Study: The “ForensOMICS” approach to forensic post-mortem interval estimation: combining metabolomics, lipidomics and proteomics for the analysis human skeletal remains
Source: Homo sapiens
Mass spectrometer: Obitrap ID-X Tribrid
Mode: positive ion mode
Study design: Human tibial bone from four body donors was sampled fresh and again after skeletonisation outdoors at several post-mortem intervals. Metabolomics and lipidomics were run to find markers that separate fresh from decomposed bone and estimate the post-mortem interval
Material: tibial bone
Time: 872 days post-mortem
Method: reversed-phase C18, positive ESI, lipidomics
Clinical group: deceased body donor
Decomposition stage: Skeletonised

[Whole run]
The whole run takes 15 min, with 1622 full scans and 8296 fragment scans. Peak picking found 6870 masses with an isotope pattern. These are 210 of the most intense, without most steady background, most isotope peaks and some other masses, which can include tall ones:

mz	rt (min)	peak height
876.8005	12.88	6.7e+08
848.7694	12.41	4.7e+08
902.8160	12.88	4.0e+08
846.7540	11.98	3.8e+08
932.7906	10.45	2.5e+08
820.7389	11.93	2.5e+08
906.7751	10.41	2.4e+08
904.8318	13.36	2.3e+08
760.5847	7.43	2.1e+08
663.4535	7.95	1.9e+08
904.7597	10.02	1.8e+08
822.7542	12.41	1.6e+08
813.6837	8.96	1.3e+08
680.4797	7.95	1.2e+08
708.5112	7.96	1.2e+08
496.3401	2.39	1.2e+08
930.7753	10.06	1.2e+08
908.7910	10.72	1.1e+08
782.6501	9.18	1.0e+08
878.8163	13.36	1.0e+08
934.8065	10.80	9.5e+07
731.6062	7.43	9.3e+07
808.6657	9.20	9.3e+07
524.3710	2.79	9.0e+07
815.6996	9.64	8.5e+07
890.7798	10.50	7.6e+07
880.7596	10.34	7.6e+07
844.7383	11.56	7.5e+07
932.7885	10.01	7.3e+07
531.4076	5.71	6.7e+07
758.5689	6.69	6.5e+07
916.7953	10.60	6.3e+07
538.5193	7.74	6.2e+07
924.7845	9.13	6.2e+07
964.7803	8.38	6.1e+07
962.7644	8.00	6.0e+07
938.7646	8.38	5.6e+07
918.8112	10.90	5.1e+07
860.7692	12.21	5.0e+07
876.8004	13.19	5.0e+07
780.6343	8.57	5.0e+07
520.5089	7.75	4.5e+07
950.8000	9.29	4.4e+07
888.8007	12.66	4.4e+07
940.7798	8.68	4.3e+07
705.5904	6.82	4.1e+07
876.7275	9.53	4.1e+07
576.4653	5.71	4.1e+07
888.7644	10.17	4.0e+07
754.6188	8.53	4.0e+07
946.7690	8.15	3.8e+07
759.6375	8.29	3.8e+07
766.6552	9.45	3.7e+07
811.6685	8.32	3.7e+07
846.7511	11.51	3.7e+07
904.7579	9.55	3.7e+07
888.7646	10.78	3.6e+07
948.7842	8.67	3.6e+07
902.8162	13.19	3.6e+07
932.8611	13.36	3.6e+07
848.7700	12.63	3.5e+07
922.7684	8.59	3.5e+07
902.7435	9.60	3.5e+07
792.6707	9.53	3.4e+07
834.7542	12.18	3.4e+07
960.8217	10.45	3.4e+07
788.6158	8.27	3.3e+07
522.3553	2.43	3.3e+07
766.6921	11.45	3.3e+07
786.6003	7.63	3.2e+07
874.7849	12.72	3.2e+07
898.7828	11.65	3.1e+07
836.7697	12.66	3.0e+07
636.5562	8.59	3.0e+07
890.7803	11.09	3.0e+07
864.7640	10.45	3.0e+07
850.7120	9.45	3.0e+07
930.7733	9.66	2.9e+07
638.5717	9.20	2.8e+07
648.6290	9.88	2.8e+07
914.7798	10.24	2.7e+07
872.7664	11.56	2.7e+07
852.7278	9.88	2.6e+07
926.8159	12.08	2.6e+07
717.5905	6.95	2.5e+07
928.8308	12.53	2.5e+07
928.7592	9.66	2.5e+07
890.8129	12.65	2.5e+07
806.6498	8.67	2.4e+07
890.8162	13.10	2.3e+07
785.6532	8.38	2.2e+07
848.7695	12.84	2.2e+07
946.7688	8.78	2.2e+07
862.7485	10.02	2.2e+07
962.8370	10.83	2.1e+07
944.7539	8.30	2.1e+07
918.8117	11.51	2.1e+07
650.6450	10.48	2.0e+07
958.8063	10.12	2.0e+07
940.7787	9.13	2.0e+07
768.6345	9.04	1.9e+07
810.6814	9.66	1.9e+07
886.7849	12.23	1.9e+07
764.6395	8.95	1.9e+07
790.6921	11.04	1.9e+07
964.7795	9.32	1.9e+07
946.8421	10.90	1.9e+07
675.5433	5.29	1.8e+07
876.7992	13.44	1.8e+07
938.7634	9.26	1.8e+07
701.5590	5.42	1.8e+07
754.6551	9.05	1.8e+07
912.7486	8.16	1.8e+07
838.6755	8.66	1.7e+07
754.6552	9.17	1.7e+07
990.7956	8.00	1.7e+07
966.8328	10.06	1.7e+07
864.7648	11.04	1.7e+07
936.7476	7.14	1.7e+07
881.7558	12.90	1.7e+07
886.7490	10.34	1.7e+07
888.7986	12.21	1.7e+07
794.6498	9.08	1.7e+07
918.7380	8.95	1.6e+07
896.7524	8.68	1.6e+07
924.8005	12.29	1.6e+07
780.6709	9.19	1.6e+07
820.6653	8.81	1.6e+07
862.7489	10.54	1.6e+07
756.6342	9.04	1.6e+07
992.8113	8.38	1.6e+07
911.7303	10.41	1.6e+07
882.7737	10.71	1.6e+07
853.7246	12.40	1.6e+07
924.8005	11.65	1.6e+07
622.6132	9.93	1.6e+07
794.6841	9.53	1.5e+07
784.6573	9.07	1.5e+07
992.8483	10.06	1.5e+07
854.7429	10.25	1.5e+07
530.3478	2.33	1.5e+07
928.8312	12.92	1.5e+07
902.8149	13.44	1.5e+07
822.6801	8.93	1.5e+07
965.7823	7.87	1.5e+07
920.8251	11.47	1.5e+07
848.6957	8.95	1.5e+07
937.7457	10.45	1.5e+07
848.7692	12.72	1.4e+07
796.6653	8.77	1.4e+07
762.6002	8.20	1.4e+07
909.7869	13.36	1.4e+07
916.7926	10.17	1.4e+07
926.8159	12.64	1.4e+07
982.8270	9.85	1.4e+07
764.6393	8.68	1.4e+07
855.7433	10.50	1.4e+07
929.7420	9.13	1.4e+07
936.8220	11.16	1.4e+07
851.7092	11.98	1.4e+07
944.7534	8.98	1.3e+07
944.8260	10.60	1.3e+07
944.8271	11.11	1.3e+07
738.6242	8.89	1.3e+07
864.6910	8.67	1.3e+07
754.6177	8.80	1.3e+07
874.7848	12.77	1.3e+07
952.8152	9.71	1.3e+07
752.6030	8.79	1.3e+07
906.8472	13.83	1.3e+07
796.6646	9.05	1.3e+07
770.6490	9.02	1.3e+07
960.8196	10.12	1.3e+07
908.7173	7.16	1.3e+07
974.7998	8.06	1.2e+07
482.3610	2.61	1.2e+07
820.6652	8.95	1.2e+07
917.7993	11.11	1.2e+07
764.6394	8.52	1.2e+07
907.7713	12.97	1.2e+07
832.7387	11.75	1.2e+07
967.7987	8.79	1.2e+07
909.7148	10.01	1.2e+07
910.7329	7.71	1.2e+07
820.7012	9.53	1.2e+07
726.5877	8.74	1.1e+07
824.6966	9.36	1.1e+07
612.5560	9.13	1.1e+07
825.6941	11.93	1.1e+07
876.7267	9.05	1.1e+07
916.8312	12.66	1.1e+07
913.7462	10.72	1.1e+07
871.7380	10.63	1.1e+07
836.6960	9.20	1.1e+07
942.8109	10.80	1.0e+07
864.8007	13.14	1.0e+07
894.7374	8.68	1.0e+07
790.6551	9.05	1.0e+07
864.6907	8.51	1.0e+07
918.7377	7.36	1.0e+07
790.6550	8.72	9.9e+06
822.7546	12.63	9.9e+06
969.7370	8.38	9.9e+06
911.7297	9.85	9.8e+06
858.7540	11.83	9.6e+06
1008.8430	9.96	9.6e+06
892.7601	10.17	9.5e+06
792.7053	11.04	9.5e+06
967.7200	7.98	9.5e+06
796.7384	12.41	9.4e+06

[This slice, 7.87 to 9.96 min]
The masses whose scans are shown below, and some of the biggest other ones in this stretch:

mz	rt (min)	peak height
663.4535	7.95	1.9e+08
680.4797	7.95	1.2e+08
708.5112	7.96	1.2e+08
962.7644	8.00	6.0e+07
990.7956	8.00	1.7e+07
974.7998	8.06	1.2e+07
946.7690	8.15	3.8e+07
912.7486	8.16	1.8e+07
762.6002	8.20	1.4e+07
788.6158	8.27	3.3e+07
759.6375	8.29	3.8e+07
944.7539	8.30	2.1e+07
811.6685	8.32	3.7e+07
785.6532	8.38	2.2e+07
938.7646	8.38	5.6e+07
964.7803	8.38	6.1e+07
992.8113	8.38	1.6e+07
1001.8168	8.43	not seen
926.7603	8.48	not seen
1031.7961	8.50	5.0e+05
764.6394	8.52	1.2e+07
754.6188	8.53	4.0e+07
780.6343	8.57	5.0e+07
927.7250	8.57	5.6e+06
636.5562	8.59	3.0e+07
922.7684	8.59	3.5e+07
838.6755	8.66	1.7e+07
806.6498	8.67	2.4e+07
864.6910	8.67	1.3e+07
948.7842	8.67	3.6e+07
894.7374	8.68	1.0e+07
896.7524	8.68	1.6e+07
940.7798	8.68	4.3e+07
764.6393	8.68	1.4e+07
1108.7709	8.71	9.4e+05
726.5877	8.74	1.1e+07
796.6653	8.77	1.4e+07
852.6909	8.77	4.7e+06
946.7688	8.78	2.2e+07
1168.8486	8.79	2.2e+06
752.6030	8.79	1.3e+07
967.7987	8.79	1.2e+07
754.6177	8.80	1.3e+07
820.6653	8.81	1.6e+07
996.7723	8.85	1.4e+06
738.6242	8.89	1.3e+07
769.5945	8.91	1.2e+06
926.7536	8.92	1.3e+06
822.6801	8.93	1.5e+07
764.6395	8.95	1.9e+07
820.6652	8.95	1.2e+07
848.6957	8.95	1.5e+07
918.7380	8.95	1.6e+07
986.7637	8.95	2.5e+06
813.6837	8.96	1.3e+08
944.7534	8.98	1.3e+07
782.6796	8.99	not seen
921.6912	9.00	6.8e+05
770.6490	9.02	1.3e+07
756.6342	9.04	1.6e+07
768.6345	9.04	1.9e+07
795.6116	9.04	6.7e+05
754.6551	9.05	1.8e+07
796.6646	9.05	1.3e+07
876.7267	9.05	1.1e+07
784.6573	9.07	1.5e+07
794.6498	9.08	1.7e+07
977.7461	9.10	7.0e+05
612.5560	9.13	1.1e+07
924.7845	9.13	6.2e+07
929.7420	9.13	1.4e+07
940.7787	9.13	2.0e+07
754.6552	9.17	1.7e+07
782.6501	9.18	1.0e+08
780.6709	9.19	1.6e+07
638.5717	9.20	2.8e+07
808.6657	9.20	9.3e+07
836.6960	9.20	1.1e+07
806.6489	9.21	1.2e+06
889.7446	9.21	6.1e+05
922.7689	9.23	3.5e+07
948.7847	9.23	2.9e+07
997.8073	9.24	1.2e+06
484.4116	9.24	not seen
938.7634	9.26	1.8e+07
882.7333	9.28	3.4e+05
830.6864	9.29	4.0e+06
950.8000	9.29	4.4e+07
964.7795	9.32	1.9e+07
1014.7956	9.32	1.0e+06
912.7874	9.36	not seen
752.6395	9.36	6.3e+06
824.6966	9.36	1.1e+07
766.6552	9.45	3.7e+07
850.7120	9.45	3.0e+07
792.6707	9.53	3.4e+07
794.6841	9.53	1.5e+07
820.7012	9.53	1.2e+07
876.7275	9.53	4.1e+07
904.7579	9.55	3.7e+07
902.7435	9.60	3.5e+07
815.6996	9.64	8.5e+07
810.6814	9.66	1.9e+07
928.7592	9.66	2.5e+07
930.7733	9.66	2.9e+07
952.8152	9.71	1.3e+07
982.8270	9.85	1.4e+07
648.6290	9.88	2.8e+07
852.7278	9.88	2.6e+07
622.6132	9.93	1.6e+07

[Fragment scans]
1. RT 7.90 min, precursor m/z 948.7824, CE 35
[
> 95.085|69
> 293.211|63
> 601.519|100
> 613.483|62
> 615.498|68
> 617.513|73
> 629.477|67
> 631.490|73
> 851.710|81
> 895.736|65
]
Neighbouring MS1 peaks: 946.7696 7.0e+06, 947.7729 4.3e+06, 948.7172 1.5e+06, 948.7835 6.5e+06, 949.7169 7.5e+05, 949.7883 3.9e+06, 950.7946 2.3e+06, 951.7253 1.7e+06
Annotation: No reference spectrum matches. No formula scored well. Low-mass fragments fit 95.085 C7H11+.

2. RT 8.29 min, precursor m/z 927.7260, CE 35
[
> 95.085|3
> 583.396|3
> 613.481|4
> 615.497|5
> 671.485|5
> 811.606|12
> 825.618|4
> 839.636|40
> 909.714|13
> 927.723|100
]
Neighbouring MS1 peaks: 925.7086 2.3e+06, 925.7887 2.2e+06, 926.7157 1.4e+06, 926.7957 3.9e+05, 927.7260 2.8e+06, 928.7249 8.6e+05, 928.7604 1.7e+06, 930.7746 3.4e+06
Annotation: Likely formula C55H100O9 ([M+Na]+, ion C55H100NaO9+). Confidence 0.77. Likely class: Glycerolipids.
Peaks: 927.723 C55H100NaO9+ precursor | 909.714 C55H98NaO8+ (loss of H2O) | 839.636 C50H88NaO8+ (loss of C5H12O) | 825.618 C49H86NaO8+ (loss of C6H14O) | 811.606 C48H84NaO8+ (loss of C7H16O) | 671.485 C39H68NaO7+ | 583.396 C34H56NaO6+ | 95.085 C7H11+

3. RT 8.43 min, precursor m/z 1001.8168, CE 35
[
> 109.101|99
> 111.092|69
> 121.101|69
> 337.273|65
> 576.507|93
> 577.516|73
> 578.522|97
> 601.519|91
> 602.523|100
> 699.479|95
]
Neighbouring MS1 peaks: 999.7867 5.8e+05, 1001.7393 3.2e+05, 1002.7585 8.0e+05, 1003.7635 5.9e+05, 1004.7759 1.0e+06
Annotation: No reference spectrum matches. No formula scored well. Low-mass fragments fit 111.092 C6H11N2+, 109.101 C8H13+.

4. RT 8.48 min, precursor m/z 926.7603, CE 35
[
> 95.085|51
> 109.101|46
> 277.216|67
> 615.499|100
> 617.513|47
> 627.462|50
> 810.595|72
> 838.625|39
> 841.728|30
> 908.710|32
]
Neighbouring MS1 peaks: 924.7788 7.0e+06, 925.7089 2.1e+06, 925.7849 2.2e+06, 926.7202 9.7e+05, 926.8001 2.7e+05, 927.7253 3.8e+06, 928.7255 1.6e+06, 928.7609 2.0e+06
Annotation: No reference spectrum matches. No formula scored well. Low-mass fragments fit 109.101 C8H13+, 95.085 C7H11+.

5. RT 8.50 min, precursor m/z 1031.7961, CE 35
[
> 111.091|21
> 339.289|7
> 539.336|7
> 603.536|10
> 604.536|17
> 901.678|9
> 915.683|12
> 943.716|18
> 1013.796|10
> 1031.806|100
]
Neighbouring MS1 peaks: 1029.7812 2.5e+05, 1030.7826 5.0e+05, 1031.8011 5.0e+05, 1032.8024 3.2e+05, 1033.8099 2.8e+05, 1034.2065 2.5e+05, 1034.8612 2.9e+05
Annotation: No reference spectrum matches. No formula scored well. Low-mass fragments fit 111.091 C6H11N2+.

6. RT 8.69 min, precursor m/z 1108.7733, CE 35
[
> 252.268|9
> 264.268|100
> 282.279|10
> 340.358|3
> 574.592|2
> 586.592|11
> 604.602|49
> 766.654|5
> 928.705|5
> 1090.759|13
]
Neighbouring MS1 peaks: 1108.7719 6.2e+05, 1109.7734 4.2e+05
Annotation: Likely formula C58H109NO18 ([M+H]+, ion C58H110NO18+). Confidence 0.99. Likely class: Sphingolipids.
Chance of each structure for C58H109NO18 [M+H]+: 0.29 CCCCCCCCCCCCCC=CC(O)C(COC1OC(CO)C(OC2OC(CO)C(OC3OC(CO)C(O)C(O)C3O)C(O)C2O)C(O)C1O)NC(=O)CCCCCCCCCCCCCCCCCCCCC | 0.10 CCCCCCCCCCCCCC=CC(O)C(COC1OC(COC2OC(CO)C(OC3OC(CO)C(O)C(O)C3O)C(O)C2O)C(O)C(O)C1O)NC(=O)CCCCCCCCCCCCCCCCCCCCC | 0.06 iGb3Cer d18:1/22:0, CCCCCCCCCCCCCC=CC(O)C(COC1OC(CO)C(OC2OC(CO)C(O)C(OC3OC(CO)C(O)C(O)C3O)C2O)C(O)C1O)NC(=O)CCCCCCCCCCCCCCCCCCCCC | 0.55 not listed
Peaks: 1090.759 C58H108NO17+ (loss of H2O) | 928.705 C52H98NO12+ (loss of C6H12O6) | 766.654 C46H88NO7+ | 282.279 C18H36NO+ | 264.268 C18H34N+ | 252.268 C17H34N+

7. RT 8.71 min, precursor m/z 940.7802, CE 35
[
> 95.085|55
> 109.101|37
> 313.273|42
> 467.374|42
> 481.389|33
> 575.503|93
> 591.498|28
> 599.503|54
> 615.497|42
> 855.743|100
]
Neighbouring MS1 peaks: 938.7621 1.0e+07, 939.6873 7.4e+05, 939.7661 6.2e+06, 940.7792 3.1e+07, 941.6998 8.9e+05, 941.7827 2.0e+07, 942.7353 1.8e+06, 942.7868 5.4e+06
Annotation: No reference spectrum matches. No formula scored well. Low-mass fragments fit 109.101 C8H13+, 95.085 C7H11+.

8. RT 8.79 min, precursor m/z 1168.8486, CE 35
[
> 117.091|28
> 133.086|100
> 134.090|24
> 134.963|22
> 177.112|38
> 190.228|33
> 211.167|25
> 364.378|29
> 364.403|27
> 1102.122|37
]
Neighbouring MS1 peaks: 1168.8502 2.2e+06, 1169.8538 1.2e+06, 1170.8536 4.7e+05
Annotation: Best ion formula, uncertain: C58H122NO21+.

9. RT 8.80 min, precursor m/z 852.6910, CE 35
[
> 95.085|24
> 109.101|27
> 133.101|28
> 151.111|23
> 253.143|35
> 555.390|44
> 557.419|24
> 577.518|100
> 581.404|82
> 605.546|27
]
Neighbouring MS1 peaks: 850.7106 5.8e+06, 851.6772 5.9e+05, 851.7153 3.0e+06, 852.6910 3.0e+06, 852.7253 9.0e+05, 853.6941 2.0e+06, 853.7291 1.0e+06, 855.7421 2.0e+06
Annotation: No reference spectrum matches. No formula scored well. Low-mass fragments fit 151.111 C10H15O+, 109.101 C8H13+, 95.085 C7H11+.

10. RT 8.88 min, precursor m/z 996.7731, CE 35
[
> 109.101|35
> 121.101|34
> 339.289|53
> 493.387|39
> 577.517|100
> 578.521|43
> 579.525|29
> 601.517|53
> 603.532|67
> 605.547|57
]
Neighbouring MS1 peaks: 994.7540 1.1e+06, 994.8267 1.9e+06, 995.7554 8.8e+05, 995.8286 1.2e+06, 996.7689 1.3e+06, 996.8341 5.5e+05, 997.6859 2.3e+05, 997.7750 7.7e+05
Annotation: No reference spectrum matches. No formula scored well. Low-mass fragments fit 109.101 C8H13+.

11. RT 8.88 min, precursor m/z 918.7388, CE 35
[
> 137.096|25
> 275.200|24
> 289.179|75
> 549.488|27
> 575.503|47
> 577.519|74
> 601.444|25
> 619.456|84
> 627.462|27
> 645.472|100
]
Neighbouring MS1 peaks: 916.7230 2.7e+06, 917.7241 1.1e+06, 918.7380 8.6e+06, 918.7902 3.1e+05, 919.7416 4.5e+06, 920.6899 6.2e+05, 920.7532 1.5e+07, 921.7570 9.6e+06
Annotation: Best ion formula, uncertain: C55H100NO9+.
Peaks: 645.472 C39H65O7+ | 619.456 C37H63O7+ | 601.444 C37H61O6+ | 577.519 C37H69O4+ | 575.503 C37H67O4+ | 549.488 C35H65O4+ | 289.179 C18H25O3+ | 275.200 C18H27O2+ | 137.096 C9H13O+

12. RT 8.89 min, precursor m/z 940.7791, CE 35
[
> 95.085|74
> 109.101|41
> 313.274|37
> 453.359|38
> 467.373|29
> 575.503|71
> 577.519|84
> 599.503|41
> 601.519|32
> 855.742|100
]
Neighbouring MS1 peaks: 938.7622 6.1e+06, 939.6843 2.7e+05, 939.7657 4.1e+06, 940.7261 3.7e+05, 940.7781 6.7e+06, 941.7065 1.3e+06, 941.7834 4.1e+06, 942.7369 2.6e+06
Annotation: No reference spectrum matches. No formula scored well. Low-mass fragments fit 109.101 C8H13+, 95.085 C7H11+.

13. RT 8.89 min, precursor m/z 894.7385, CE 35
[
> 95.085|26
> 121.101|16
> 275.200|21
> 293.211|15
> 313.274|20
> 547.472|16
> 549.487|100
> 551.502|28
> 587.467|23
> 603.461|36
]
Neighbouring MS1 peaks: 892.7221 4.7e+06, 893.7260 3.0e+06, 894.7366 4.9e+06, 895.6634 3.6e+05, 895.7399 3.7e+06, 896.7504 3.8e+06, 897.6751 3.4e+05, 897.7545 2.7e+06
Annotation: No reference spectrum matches. No formula scored well. Low-mass fragments fit 95.085 C7H11+.

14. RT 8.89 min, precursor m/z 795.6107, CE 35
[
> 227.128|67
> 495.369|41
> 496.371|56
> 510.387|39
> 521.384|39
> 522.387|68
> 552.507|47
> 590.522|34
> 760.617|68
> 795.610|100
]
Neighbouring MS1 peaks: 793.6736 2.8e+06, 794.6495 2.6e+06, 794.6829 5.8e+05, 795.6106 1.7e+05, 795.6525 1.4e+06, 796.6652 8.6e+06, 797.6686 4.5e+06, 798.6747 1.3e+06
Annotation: Best ion formula, uncertain: C48H84NaO7+. The spectrum may be mixed.
Peaks: 795.610 C48H84NaO7+ precursor | 521.384 C31H53O6+ | 495.369 C29H51O6+ | 227.128 C12H19O4+

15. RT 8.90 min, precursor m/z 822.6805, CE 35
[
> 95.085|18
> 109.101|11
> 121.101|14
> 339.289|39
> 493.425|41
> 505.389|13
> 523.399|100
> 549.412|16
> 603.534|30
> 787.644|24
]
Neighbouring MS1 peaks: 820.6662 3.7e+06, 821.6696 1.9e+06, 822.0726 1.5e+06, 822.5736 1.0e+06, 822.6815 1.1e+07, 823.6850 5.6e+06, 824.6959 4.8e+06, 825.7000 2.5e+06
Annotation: Best ion formula, uncertain: C49H92NO8+.
Peaks: 787.644 C49H87O7+ (loss of H2O + NH3) | 603.534 C39H71O4+ | 549.412 C33H57O6+ | 523.399 C31H55O6+ | 505.389 C31H53O5+ | 493.425 C31H57O4+ | 339.289 C21H39O3+ | 109.101 C8H13+ | 95.085 C7H11+

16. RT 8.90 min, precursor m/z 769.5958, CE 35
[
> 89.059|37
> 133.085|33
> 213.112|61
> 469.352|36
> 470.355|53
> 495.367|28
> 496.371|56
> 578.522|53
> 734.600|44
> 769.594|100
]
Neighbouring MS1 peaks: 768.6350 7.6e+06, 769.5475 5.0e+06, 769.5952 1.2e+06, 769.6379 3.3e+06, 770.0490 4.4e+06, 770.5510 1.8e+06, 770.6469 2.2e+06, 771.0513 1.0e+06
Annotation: Best ion formula, uncertain: C46H82NaO7+. The spectrum may be mixed.
Peaks: 769.594 C46H82NaO7+ precursor | 495.367 C29H51O6+ | 469.352 C27H49O6+ | 213.112 C11H17O4+

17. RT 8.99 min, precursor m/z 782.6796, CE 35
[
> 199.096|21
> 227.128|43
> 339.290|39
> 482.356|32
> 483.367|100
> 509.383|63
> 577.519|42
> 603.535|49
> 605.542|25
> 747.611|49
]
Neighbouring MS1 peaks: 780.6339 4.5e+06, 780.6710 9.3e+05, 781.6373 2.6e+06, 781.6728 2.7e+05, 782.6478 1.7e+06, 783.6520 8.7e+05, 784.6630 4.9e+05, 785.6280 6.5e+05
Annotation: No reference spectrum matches. No formula scored well.

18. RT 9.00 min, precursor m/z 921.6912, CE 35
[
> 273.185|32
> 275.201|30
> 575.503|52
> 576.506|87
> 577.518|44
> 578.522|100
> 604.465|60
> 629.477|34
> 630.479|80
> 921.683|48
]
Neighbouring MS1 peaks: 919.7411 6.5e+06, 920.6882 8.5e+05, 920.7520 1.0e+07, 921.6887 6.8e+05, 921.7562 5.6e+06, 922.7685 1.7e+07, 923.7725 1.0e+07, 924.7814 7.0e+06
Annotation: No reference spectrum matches. No formula scored well. The spectrum may be mixed.

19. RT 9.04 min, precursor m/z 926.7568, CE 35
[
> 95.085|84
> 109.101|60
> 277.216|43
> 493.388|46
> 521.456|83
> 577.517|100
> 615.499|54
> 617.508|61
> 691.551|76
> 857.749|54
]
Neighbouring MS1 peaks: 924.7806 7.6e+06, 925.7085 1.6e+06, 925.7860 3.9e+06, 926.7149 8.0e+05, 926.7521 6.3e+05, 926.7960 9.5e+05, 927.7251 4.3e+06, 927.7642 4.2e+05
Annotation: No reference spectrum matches. No formula scored well. Low-mass fragments fit 109.101 C8H13+, 95.085 C7H11+. The spectrum may be mixed.

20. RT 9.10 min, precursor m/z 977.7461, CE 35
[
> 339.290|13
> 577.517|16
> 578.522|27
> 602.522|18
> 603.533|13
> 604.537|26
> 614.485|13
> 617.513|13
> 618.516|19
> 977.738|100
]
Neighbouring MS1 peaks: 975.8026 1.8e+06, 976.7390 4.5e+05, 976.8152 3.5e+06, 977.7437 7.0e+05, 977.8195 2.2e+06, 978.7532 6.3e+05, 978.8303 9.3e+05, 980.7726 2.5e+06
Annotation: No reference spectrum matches. No formula scored well. The spectrum may be mixed.

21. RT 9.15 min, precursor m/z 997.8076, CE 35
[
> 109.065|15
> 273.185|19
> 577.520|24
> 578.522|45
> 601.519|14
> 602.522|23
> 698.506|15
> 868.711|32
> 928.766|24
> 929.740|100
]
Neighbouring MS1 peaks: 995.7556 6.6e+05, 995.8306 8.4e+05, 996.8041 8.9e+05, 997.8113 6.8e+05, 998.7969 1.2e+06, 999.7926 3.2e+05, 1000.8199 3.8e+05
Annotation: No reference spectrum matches. No formula scored well. Low-mass fragments fit 109.065 C7H9O+.

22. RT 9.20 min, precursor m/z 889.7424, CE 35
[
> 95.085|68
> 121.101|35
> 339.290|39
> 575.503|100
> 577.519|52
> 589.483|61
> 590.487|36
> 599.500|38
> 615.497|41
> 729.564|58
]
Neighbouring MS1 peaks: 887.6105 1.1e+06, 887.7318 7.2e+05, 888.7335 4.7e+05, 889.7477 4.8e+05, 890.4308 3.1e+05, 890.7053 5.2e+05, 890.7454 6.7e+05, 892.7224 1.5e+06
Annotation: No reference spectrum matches. No formula scored well. Low-mass fragments fit 95.085 C7H11+.

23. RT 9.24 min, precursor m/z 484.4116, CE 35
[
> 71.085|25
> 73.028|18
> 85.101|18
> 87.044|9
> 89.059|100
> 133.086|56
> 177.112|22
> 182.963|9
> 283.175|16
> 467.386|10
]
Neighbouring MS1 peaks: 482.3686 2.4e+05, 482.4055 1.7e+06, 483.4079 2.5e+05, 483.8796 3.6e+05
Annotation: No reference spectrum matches. No formula scored well. Low-mass fragments fit 89.059 C4H9O2+, 87.044 C4H7O2+, 85.101 C6H13+, 73.028 C3H5O2+, 71.085 C5H11+. Possible markers: 89.059 (polyethylene glycol unit).

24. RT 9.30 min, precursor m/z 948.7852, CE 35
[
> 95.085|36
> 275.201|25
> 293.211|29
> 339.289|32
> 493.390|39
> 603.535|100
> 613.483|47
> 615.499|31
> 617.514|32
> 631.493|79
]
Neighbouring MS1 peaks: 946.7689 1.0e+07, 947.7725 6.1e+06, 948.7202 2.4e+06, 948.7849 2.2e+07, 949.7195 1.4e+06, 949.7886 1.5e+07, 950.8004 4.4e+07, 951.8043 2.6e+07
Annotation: Best ion formula, uncertain: C57H106NO9+.
Peaks: 631.493 C39H67O6+ | 617.514 C39H69O5+ | 615.499 C39H67O5+ | 603.535 C39H71O4+ | 493.390 C30H53O5+ | 339.289 C21H39O3+ | 293.211 C18H29O3+ | 275.201 C18H27O2+ | 95.085 C7H11+

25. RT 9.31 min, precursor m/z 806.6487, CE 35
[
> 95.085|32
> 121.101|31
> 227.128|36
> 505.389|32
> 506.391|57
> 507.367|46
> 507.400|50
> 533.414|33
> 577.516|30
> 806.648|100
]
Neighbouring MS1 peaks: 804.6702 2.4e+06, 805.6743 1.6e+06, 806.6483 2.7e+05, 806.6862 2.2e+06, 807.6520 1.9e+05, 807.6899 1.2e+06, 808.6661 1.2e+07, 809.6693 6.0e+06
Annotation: Probably HexCer 40:1;O2, C46H89NO8, as [M+Na]+. This ion alone may not settle the call. Confidence 0.88. The spectrum may be mixed.
Peaks: 806.648 C46H89NNaO8+ precursor | 533.414 C31H58NaO5+ | 507.400 C29H56NaO5+ | 227.128 C12H19O4+ | 95.085 C7H11+

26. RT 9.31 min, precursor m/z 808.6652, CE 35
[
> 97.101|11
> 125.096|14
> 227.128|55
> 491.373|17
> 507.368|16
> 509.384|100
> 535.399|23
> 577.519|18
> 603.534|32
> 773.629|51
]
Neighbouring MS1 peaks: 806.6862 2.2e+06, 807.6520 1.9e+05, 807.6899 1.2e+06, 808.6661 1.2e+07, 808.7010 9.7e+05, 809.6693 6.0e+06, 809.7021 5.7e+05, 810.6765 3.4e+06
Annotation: Best ion formula, uncertain: C48H90NO8+.
Peaks: 773.629 C48H85O7+ (loss of H2O + NH3) | 603.534 C39H71O4+ | 577.519 C37H69O4+ | 535.399 C32H55O6+ | 509.384 C30H53O6+ | 507.368 C30H51O6+ | 491.373 C30H51O5+ | 227.128 C12H19O4+ | 125.096 C8H13O+ | 97.101 C7H13+

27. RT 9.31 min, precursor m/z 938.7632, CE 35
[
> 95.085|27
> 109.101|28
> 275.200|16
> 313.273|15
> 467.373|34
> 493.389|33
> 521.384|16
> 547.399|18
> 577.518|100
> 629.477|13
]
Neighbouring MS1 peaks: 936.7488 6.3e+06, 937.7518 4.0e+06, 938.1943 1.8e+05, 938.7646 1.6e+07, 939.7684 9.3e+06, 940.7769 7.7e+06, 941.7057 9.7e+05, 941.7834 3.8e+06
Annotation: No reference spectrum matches. No formula scored well. Low-mass fragments fit 109.101 C8H13+, 95.085 C7H11+.

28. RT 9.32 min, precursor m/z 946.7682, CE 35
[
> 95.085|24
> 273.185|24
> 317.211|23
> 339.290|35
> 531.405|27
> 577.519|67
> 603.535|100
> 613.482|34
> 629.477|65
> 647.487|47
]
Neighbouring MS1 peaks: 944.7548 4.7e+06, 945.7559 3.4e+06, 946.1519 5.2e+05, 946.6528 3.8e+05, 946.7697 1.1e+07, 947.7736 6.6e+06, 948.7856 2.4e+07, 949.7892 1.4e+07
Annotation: Best ion formula, uncertain: C55H105NNaO9+. This ion alone may not settle the call. Confidence 0.78.
Peaks: 647.487 C37H68NaO7+ | 629.477 C37H66NaO6+ | 613.482 C37H66NaO5+ | 603.535 C39H71O4+ | 577.519 C37H69O4+ | 339.290 C21H39O3+ | 317.211 C20H29O3+ | 273.185 C18H25O2+ | 95.085 C7H11+

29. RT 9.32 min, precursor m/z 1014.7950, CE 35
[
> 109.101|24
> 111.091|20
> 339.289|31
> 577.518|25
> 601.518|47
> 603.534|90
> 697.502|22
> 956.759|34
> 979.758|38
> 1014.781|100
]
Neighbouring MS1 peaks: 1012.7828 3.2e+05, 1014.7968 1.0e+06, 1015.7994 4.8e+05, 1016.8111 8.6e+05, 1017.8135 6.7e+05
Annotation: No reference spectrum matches. No formula scored well. Neutral losses: H2O + NH3 to 979.758. Low-mass fragments fit 111.091 C6H11N2+, 109.101 C8H13+.

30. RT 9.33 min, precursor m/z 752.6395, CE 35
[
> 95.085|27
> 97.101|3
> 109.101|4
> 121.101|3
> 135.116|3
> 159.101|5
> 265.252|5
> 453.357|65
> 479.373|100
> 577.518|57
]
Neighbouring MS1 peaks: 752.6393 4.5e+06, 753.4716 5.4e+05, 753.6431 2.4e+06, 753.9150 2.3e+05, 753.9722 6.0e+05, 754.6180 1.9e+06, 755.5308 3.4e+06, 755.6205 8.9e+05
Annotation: Best ion formula, uncertain: C45H86NO7+.
Peaks: 577.518 C37H69O4+ (loss of C8H17NO3) | 479.373 C29H51O5+ | 453.357 C27H49O5+ | 265.252 C18H33O+ | 159.101 C8H15O3+ | 109.101 C8H13+ | 95.085 C7H11+

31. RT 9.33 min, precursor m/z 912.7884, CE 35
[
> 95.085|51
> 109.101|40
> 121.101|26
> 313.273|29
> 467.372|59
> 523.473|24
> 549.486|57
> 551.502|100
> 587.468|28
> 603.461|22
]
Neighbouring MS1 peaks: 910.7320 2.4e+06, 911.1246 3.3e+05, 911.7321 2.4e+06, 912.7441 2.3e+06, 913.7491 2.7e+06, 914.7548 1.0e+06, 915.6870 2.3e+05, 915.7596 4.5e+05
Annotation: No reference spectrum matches. No formula scored well. Low-mass fragments fit 109.101 C8H13+, 95.085 C7H11+.

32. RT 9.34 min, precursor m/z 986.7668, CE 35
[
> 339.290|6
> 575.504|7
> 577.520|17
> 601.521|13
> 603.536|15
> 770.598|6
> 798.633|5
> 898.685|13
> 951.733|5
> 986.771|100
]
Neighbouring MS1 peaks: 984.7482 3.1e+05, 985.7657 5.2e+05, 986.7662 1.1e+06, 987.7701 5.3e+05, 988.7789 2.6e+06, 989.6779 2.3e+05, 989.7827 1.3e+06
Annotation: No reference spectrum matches. No formula scored well.

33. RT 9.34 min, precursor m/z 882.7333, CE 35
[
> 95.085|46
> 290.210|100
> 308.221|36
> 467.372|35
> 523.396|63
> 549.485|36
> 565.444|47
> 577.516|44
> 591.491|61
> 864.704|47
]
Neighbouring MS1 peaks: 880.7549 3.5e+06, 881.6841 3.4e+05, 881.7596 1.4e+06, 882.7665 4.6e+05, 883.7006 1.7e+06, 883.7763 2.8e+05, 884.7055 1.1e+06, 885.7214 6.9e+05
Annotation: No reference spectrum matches. No formula scored well. Low-mass fragments fit 95.085 C7H11+.

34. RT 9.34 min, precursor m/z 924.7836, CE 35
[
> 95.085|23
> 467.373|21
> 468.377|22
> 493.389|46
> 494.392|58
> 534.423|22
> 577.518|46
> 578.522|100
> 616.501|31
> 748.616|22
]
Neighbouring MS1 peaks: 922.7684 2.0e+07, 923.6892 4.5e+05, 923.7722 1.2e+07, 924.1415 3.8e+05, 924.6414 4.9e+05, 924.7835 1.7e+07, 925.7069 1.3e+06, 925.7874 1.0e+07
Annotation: Best ion formula, uncertain: C55H106NO9+. This scan alone may not settle the call.

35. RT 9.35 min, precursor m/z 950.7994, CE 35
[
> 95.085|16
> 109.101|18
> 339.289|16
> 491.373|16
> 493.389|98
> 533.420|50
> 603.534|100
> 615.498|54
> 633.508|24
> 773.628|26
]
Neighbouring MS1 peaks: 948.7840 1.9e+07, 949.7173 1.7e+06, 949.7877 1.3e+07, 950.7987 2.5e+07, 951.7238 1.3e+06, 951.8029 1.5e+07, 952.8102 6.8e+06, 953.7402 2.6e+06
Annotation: Best ion formula, uncertain: C57H108NO9+.
Peaks: 633.508 C39H69O6+ | 603.534 C39H71O4+ | 533.420 C33H57O5+ | 493.389 C30H53O5+ | 491.373 C30H51O5+ | 339.289 C21H39O3+ | 109.101 C8H13+ | 95.085 C7H11+

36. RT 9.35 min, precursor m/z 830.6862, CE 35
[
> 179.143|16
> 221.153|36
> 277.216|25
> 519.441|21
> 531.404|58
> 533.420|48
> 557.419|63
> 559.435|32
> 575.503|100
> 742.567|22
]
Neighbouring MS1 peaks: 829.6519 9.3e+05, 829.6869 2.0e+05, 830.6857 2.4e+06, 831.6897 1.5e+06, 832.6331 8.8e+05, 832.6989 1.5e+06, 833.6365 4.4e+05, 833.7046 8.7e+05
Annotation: Likely formula C51H88O7 ([M+NH4]+, ion C51H92NO7+). Confidence 0.80. Likely class: Glycerolipids.
Peaks: 575.503 C37H67O4+ | 559.435 C35H59O5+ | 557.419 C35H57O5+ | 533.420 C33H57O5+ | 531.404 C33H55O5+ | 519.441 C33H59O4+ | 277.216 C18H29O2+ | 221.153 C14H21O2+ | 179.143 C12H19O+

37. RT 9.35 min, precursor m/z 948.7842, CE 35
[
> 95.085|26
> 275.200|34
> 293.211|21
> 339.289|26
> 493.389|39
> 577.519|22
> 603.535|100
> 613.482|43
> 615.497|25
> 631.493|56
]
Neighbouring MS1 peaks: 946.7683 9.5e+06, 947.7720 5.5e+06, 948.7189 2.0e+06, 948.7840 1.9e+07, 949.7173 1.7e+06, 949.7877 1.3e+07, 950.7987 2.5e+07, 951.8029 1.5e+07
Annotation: Best ion formula, uncertain: C57H106NO9+.
Peaks: 631.493 C39H67O6+ | 615.497 C39H67O5+ | 603.535 C39H71O4+ | 577.519 C37H69O4+ | 493.389 C30H53O5+ | 339.289 C21H39O3+ | 293.211 C18H29O3+ | 275.200 C18H27O2+ | 95.085 C7H11+

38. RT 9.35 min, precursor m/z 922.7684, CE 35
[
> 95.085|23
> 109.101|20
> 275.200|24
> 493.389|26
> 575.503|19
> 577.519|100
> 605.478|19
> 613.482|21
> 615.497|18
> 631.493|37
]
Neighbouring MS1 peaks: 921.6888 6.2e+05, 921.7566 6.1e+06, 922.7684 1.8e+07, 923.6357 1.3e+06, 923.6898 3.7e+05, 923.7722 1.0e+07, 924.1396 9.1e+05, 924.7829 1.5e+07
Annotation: Likely formula C55H100O9 ([M+NH4]+, ion C55H104NO9+). Confidence 0.81. Likely class: Glycerolipids.
Peaks: 605.478 C37H65O6+ | 577.519 C37H69O4+ | 575.503 C37H67O4+ | 493.389 C30H53O5+ | 275.200 C18H27O2+ | 109.101 C8H13+ | 95.085 C7H11+

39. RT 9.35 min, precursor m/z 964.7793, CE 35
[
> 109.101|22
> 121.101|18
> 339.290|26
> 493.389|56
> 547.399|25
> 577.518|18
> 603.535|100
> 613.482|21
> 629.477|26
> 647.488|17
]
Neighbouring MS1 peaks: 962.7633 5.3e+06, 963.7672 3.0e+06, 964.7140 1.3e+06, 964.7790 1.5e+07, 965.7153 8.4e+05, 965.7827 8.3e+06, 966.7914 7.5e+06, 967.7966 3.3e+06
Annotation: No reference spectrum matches. No formula scored well. Low-mass fragments fit 109.101 C8H13+.

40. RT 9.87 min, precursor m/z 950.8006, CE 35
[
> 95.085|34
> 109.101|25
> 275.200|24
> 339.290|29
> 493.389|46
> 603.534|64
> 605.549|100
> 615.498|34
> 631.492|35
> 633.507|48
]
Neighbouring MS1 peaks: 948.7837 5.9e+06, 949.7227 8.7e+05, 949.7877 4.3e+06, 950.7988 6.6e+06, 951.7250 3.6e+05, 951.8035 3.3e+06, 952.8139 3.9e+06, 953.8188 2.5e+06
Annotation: Best ion formula, uncertain: C57H108NO9+. This ion alone may not settle the call. Confidence 0.69.
Peaks: 633.507 C39H69O6+ | 605.549 C39H73O4+ | 603.534 C39H71O4+ | 493.389 C30H53O5+ | 339.290 C21H39O3+ | 275.200 C18H27O2+ | 109.101 C8H13+ | 95.085 C7H11+

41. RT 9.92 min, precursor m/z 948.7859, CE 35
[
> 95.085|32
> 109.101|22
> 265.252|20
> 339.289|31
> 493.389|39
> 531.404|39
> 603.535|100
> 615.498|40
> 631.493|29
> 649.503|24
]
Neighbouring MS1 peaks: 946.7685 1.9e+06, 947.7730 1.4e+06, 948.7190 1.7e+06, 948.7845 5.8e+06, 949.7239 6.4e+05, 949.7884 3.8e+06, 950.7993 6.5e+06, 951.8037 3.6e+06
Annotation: Best ion formula, uncertain: C57H106NO9+.
Peaks: 649.503 C39H69O7+ | 631.493 C39H67O6+ | 615.498 C39H67O5+ | 603.535 C39H71O4+ | 531.404 C33H55O5+ | 493.389 C30H53O5+ | 339.289 C21H39O3+ | 265.252 C18H33O+ | 109.101 C8H13+ | 95.085 C7H11+

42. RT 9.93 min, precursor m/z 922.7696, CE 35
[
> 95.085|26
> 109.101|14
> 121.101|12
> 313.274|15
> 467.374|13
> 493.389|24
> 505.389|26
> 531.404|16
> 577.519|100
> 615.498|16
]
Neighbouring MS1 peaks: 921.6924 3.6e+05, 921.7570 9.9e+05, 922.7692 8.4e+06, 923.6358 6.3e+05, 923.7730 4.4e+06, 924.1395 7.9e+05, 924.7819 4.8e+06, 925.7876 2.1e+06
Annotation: Likely formula C55H100O9 ([M+NH4]+, ion C55H104NO9+). Confidence 0.80. Likely class: Glycerolipids.
Peaks: 577.519 C37H69O4+ | 505.389 C31H53O5+ | 493.389 C30H53O5+ | 467.374 C28H51O5+ | 313.274 C19H37O3+ | 109.101 C8H13+ | 95.085 C7H11+

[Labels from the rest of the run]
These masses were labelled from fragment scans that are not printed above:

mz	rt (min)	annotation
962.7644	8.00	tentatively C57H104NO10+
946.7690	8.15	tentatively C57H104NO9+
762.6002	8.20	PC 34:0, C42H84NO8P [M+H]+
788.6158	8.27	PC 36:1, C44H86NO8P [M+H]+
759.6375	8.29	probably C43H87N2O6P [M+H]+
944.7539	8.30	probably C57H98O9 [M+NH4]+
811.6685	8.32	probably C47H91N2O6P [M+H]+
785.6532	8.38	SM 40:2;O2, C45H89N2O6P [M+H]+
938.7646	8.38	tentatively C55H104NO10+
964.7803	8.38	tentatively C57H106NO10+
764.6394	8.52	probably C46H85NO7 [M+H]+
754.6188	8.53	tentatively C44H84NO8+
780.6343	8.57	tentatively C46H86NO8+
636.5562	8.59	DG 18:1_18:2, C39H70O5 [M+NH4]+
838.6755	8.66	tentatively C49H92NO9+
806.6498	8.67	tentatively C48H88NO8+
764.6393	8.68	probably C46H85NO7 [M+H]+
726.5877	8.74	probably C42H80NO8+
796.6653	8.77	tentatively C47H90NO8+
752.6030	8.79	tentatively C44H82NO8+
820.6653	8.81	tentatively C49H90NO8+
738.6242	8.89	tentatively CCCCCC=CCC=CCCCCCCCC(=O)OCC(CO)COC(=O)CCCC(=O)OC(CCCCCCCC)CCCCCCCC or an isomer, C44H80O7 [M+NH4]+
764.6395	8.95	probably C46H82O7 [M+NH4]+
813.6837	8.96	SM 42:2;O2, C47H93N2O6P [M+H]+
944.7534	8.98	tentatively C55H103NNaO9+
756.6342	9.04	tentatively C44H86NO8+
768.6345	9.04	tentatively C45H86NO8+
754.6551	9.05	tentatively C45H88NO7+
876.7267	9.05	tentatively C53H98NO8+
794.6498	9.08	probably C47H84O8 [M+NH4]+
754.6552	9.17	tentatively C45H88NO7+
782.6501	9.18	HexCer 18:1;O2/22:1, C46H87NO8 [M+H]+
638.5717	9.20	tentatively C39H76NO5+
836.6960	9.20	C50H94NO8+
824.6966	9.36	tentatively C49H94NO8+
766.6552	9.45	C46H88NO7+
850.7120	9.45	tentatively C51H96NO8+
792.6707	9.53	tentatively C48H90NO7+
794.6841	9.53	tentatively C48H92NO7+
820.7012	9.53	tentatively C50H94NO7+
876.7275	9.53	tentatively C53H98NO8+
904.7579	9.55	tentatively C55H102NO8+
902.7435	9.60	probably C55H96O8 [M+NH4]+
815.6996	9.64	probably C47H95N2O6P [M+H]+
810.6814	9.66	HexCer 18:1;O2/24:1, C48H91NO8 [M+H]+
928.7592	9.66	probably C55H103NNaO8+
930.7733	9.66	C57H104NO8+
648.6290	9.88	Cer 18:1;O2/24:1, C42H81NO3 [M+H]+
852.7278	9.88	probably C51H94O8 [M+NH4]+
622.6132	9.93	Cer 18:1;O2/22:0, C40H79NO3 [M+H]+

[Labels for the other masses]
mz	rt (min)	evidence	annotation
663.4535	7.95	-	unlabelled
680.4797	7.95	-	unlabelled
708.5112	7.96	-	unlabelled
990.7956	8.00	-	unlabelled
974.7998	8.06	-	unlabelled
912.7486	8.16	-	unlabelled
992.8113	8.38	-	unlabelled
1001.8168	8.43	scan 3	unlabelled
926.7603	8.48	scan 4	unlabelled
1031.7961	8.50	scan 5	unlabelled
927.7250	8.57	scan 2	probably C55H100O9 [M+Na]+
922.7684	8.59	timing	probably [M+NH4]+ of the molecule that gives 927.7250 (C55H100O9)
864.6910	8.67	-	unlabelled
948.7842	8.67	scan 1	unlabelled
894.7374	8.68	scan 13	unlabelled
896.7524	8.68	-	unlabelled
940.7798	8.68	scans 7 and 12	unlabelled
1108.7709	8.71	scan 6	probably C58H109NO18 [M+H]+
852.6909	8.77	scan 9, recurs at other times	unlabelled (perhaps background, or a peak's tail)
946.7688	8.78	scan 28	tentatively C55H105NNaO9+
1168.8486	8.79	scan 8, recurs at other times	tentatively C58H122NO21+ (perhaps background, or a peak's tail)
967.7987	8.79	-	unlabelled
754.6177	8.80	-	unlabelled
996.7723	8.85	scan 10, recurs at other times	unlabelled (perhaps background, or a peak's tail)
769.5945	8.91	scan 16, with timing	probably [M+Na]+ of the molecule that gives 764.6395 (C46H82O7)
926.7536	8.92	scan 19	unlabelled
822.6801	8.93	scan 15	tentatively C49H92NO8+
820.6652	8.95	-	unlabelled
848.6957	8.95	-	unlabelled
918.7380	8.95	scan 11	tentatively C55H100NO9+
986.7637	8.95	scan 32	unlabelled
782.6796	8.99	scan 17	unlabelled
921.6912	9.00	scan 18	unlabelled
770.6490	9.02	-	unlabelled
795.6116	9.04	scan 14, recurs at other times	tentatively C48H84NaO7+ (the spectrum may be mixed) (perhaps background, or a peak's tail)
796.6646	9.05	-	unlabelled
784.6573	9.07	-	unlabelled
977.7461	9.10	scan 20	unlabelled
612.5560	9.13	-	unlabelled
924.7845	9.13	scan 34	tentatively C55H106NO9+
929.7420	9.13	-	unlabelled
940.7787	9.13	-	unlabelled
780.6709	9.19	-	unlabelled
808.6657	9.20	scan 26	tentatively C48H90NO8+
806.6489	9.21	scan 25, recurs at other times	likely HexCer 40:1;O2, C46H89NO8 [M+Na]+ (the spectrum may be mixed) (perhaps background, or a peak's tail)
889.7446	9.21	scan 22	unlabelled
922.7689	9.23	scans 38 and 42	probably C55H100O9 [M+NH4]+
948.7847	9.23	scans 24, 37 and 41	tentatively C57H106NO9+
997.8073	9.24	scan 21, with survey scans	probably an isotope peak of 996.8027
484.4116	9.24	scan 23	unlabelled
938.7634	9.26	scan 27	unlabelled
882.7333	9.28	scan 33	unlabelled
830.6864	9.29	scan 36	probably C51H88O7 [M+NH4]+
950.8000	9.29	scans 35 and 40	tentatively C57H108NO9+
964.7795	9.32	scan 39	unlabelled
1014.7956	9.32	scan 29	unlabelled
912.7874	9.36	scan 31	unlabelled
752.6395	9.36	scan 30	tentatively C45H86NO7+
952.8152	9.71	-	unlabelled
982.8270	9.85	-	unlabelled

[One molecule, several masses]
- At 8.57 min, 2 masses probably come from one molecule, C55H100O9: 927.7250 [M+Na]+ and 922.7684 [M+NH4]+.
- At 8.95 min, 2 masses probably come from one molecule, C46H82O7: 764.6395 [M+NH4]+ and 769.5945 [M+Na]+.